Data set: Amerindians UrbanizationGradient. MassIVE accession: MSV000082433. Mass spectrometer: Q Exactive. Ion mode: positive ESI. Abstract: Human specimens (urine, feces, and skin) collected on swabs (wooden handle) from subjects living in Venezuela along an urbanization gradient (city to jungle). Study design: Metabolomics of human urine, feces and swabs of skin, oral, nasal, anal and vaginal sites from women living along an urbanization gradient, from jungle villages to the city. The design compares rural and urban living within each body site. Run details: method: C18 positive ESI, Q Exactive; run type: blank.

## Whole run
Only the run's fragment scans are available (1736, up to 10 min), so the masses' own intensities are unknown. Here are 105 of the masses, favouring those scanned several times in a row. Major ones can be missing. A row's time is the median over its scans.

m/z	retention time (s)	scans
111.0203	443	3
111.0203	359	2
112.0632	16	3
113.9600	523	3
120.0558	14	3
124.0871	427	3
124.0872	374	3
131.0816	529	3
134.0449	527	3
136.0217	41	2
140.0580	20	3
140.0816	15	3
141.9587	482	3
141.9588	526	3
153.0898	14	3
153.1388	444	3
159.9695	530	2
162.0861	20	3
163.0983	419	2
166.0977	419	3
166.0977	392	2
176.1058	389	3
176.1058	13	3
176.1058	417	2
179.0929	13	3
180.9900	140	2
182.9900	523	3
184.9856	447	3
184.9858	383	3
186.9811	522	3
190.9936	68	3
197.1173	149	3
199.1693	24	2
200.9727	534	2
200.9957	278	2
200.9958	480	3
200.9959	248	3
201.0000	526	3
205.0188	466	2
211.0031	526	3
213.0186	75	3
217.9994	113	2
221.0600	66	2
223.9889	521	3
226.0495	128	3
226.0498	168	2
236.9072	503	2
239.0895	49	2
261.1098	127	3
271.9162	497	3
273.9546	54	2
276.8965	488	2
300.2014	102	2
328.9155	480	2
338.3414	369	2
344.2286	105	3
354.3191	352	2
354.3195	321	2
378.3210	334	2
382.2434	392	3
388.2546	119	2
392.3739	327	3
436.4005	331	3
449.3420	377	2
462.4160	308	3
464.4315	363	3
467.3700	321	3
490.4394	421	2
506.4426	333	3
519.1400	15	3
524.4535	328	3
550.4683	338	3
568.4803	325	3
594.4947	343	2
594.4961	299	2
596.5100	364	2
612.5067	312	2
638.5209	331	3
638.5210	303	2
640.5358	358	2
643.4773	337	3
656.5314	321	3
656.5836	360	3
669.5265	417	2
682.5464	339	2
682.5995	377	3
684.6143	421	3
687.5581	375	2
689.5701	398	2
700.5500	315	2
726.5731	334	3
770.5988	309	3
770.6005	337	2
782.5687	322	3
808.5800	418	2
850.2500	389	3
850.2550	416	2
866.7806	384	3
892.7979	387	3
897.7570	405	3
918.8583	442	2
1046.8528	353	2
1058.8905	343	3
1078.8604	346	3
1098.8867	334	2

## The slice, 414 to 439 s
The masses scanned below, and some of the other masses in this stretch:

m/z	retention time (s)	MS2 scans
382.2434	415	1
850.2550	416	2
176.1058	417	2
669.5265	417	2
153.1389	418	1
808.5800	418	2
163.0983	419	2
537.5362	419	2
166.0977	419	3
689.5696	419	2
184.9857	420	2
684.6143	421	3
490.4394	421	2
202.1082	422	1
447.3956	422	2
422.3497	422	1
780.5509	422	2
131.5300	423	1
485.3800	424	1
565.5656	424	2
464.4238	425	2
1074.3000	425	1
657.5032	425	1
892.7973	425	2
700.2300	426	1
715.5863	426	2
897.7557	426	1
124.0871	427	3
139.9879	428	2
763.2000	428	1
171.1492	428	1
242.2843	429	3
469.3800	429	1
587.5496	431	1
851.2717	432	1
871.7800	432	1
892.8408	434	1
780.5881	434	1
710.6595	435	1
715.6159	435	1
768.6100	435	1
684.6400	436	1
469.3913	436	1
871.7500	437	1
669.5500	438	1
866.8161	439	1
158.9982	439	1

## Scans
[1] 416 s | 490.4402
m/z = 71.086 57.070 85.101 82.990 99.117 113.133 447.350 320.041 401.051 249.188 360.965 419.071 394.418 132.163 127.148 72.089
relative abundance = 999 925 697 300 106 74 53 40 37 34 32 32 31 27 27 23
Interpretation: Tentative formulas, best first: C30H56N3O2+, score 0.09. By mass alone: 113.133 C8H17+, 99.117 C7H15+, 85.101 C6H13+, 71.086 C5H11+, 57.070 C4H9+.

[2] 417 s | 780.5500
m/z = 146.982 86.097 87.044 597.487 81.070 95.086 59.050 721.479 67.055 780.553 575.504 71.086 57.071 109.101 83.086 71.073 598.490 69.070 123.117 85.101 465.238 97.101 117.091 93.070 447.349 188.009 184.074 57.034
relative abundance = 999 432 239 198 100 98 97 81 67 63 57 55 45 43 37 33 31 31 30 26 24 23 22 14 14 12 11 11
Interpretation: C42H80NNaO8P+; most likely C42H80NO8P as [M+Na]+. No structure assigned. Class: Glycerophospholipids.
Fragment ions:
57.071: C4H9+
59.050: C3H7O+
67.055: C5H7+
71.086: C5H11+
81.070: C6H9+
86.097: C5H12N+
87.044: C4H7O2+
95.086: C7H11+
109.101: C8H13+
146.982: C2H5NaO4P+
721.479: C39H71NaO8P+ (C3H9N lost)
780.553: C42H80NNaO8P+ (precursor)

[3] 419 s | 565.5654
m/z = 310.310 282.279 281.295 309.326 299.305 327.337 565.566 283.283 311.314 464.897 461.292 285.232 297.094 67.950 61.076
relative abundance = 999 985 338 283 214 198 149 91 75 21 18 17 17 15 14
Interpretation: [M+H]+ of C36H72N2O2; probably N-[2-(hexadecanoylamino)ethyl]octadecanamide, CCCCCCCCCCCCCCCCCC(=O)NCCNC(=O)CCCCCCCCCCCCCCC or a near isomer. Class: Fatty Acyls.
Fragment ions:
281.295: C18H37N2+
282.279: C18H36NO+
299.305: C18H39N2O+
309.326: C20H41N2+
310.310: C20H40NO+
327.337: C20H43N2O+
565.566: C36H73N2O2+ (precursor)

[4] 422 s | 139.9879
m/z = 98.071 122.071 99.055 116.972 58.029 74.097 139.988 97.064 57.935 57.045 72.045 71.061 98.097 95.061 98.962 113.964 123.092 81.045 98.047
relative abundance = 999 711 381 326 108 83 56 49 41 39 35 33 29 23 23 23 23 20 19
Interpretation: Reads as inorganic or metal-containing ion. This scan alone may not settle the call.

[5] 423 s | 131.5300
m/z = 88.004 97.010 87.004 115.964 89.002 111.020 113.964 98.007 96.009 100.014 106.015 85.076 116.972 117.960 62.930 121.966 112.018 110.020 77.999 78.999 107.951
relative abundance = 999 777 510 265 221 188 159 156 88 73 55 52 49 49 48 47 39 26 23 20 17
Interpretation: Unknown.

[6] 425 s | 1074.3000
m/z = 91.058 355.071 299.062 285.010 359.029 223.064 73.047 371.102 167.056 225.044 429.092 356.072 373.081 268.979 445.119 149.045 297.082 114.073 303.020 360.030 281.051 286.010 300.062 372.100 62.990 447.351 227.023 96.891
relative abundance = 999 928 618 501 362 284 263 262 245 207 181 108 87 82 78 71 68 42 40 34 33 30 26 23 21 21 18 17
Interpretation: Reads as siloxane background ion.

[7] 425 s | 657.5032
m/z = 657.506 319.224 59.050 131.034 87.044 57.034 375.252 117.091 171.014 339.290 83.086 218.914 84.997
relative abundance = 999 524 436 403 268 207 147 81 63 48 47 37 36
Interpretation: Best ion formula, uncertain: C39H70NaO6+.
Fragment ions:
57.034: C3H5O+
59.050: C3H7O+
83.086: C6H11+
87.044: C4H7O2+
117.091: C6H13O2+
131.034: C5H7O4+
657.506: C39H70NaO6+ (precursor)

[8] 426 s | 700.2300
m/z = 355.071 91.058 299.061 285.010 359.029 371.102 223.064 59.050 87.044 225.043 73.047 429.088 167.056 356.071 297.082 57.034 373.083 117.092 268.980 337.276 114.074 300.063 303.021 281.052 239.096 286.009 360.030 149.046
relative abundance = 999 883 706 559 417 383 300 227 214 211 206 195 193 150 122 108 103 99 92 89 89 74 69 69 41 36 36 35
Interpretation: Reads as siloxane background ion.

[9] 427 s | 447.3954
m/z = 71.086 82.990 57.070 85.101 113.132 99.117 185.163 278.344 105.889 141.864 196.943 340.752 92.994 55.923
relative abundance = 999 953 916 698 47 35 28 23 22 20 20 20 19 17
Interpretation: C26H56O3P+; most likely C26H55O3P as [M+H]+. No structure assigned.
Fragment ions:
57.070: C4H9+
71.086: C5H11+
82.990: H4O3P+
85.101: C6H13+
113.132: C8H17+

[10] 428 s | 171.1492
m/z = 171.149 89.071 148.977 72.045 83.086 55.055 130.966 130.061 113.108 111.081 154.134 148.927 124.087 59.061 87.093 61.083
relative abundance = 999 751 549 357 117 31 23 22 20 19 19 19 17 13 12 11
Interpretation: Tentatively 3-Cyclohexyl-1,1-dimethylurea, CN(C)C(=O)NC1CCCCC1 or a related isomer (C9H18N2O, [M+H]+).
Candidates for C9H18N2O [M+H]+, with the chance of each:
49% 3-Cyclohexyl-1,1-dimethylurea, CN(C)C(=O)NC1CCCCC1
51% none of these
Fragment ions:
55.055: C4H7+ (C5H12N2O lost)
72.045: C3H6NO+ (C6H13N lost)
83.086: C6H11+ (C3H8N2O lost)
89.071: C3H9N2O+ (C6H10 lost)
171.149: C9H19N2O+ (precursor)

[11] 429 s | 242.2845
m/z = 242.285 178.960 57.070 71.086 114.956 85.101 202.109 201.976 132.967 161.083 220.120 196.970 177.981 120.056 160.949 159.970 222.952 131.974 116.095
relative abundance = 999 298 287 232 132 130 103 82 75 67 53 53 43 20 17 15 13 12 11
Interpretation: Ion formula C16H36N+; adduct and structure open.

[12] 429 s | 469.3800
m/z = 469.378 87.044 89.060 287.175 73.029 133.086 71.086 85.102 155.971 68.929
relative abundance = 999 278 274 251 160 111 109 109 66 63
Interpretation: Best ion formula, uncertain: C26H55NaO3P+. This scan alone may not settle the call.

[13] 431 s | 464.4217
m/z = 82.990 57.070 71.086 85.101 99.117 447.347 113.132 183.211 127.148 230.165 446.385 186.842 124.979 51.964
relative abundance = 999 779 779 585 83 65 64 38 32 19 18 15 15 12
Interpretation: Elutes with scan 9, and the two masses fit one molecule, C26H55O3P, as [M+H]+ there and [M+NH4]+ here. So this ion is probably C26H59NO3P+.
Fragment ions:
57.070: C4H9+
71.086: C5H11+
82.990: H4O3P+
85.101: C6H13+
99.117: C7H15+
113.132: C8H17+

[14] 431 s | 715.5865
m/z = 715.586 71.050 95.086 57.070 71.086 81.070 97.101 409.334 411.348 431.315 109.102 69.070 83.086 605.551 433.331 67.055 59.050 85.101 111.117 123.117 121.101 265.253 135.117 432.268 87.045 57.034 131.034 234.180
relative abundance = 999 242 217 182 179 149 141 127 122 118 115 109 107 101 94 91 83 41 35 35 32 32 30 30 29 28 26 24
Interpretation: C43H80NaO6+; most likely C43H80O6 as [M+Na]+. No structure assigned.
Fragment ions:
57.034: C3H5O+
57.070: C4H9+
59.050: C3H7O+
67.055: C5H7+
69.070: C5H9+
71.050: C4H7O+
71.086: C5H11+
81.070: C6H9+
83.086: C6H11+
85.101: C6H13+
87.045: C4H7O2+
95.086: C7H11+
97.101: C7H13+
109.102: C8H13+
111.117: C8H15+
121.101: C9H13+
123.117: C9H15+
131.034: C5H7O4+
135.117: C10H15+
431.315: C25H44NaO4+
715.586: C43H80NaO6+ (precursor)

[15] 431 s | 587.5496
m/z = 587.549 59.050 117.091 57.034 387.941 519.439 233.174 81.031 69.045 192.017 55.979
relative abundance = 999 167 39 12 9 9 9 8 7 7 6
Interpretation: Tentatively N-[2-(hexadecanoylamino)ethyl]octadecanamide, CCCCCCCCCCCCCCCCCC(=O)NCCNC(=O)CCCCCCCCCCCCCCC or a related isomer (C36H72N2O2, [M+Na]+). Another ion of the same compound would help confirm this.
Fragment ions:
57.034: C3H5O+
59.050: C3H7O+
69.045: C3H5N2+
81.031: C3H6NaO+
117.091: C6H13O2+
587.549: C36H72N2NaO2+ (precursor)

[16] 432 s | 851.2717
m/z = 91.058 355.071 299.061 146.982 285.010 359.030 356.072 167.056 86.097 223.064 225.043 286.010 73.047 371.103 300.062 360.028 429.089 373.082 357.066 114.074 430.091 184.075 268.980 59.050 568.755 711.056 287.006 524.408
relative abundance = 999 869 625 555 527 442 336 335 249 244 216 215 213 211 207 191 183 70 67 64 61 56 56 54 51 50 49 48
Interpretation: By mass alone: 86.097 C5H12N+, 59.050 C3H7O+.

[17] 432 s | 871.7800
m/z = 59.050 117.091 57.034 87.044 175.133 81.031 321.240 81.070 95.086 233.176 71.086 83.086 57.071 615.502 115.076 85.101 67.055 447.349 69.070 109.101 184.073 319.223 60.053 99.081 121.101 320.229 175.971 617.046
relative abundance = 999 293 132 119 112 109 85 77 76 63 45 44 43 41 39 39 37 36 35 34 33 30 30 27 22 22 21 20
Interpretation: By mass alone: 95.086 C7H11+, 87.044 C4H7O2+, 81.070 C6H9+, 59.050 C3H7O+, 57.034 C3H5O+.

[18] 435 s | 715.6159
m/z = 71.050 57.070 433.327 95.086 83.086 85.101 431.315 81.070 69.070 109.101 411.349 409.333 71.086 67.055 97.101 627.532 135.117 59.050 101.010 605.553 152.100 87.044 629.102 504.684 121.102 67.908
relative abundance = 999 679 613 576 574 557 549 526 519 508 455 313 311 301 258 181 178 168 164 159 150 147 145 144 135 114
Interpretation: By mass alone: 135.117 C10H15+, 121.102 C9H13+, 97.101 C7H13+, 87.044 C4H7O2+, 85.101 C6H13+, 83.086 C6H11+, 81.070 C6H9+, 71.086 C5H11+, 69.070 C5H9+, 67.055 C5H7+, 59.050 C3H7O+, 57.070 C4H9+.

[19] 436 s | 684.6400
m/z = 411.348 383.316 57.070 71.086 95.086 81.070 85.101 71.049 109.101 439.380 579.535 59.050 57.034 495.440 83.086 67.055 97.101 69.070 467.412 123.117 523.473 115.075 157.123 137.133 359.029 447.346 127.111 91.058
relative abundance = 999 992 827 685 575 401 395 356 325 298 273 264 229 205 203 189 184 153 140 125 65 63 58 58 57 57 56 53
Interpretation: By mass alone: 137.133 C10H17+, 109.101 C8H13+, 97.101 C7H13+, 85.101 C6H13+, 83.086 C6H11+, 81.070 C6H9+, 71.086 C5H11+, 69.070 C5H9+, 67.055 C5H7+, 59.050 C3H7O+, 57.070 C4H9+, 57.034 C3H5O+.

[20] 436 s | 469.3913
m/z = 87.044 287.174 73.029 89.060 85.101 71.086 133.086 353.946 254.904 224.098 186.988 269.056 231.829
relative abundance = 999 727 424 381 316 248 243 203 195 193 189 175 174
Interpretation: By mass alone: 89.060 C4H9O2+, 87.044 C4H7O2+, 85.101 C6H13+, 73.029 C3H5O2+, 71.086 C5H11+. Commonly read as 89.060 (polyethylene glycol unit), though other structures fit.

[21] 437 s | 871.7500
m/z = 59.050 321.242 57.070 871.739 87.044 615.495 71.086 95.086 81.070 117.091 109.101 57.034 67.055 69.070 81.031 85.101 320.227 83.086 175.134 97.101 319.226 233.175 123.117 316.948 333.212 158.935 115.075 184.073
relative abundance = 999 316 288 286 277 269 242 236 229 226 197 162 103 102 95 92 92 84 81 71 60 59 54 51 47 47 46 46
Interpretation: Best ion formula, uncertain: C55H100NO6+.

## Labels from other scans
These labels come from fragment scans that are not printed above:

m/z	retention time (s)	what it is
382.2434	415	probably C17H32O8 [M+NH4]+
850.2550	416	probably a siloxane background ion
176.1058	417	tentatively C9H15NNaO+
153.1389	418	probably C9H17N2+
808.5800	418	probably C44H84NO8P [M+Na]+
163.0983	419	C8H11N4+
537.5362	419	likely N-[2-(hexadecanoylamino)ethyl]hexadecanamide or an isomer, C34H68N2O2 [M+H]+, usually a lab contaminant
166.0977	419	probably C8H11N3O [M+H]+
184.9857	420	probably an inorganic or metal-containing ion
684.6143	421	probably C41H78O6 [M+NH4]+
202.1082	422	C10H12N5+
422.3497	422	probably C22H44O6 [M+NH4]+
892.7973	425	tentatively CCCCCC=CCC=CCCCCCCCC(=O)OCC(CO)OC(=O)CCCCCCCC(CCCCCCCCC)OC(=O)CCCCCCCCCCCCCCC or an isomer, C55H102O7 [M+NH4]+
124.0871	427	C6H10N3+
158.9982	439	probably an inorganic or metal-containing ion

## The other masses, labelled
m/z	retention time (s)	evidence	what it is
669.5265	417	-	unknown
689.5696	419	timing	probably [M+Na]+ of the molecule that gives 684.6143 (C41H78O6)
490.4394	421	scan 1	unknown
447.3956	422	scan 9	probably C26H55O3P [M+H]+
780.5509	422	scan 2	probably C42H80NO8P [M+Na]+
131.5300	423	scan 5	unknown
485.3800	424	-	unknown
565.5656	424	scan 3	likely N-[2-(hexadecanoylamino)ethyl]octadecanamide or an isomer, C36H72N2O2 [M+H]+, usually a lab contaminant
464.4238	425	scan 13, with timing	probably [M+NH4]+ of the molecule that gives 447.3956 (C26H55O3P)
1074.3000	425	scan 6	probably a siloxane background ion
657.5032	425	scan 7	tentatively C39H70NaO6+
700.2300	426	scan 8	probably a siloxane background ion
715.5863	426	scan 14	probably C43H80O6 [M+Na]+
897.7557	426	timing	probably [M+Na]+ of the molecule that gives 892.7973 (C55H102O7)
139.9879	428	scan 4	probably an inorganic or metal-containing ion
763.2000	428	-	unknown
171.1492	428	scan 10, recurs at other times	tentatively 3-Cyclohexyl-1,1-dimethylurea or an isomer, C9H18N2O [M+H]+ (perhaps background, or a peak's tail)
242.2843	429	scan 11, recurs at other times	probably C16H36N+ (perhaps background, or a peak's tail)
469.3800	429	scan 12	tentatively C26H55NaO3P+
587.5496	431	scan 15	tentatively N-[2-(hexadecanoylamino)ethyl]octadecanamide or an isomer, C36H72N2O2 [M+Na]+, usually a lab contaminant
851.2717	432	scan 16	unknown
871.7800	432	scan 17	unknown
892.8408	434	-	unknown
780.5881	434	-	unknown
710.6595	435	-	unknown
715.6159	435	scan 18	unknown
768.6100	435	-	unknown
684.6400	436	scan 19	unknown
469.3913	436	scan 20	unknown
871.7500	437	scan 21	perhaps an isotope peak of C55H100NO6+
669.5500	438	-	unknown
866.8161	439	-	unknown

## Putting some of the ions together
- At 421 s, 2 masses probably come from one molecule, C41H78O6: 684.6143 [M+NH4]+ and 689.5696 [M+Na]+.
- At 422 s, 2 masses probably come from one molecule, C26H55O3P: 447.3956 [M+H]+ and 464.4238 [M+NH4]+.
- At 425 s, 2 masses probably come from one molecule, tentatively CCCCCC=CCC=CCCCCCCCC(=O)OCC(CO)OC(=O)CCCCCCCC(CCCCCCCCC)OC(=O)CCCCCCCCCCCCCCC or an isomer (C55H102O7): 892.7973 [M+NH4]+ and 897.7557 [M+Na]+.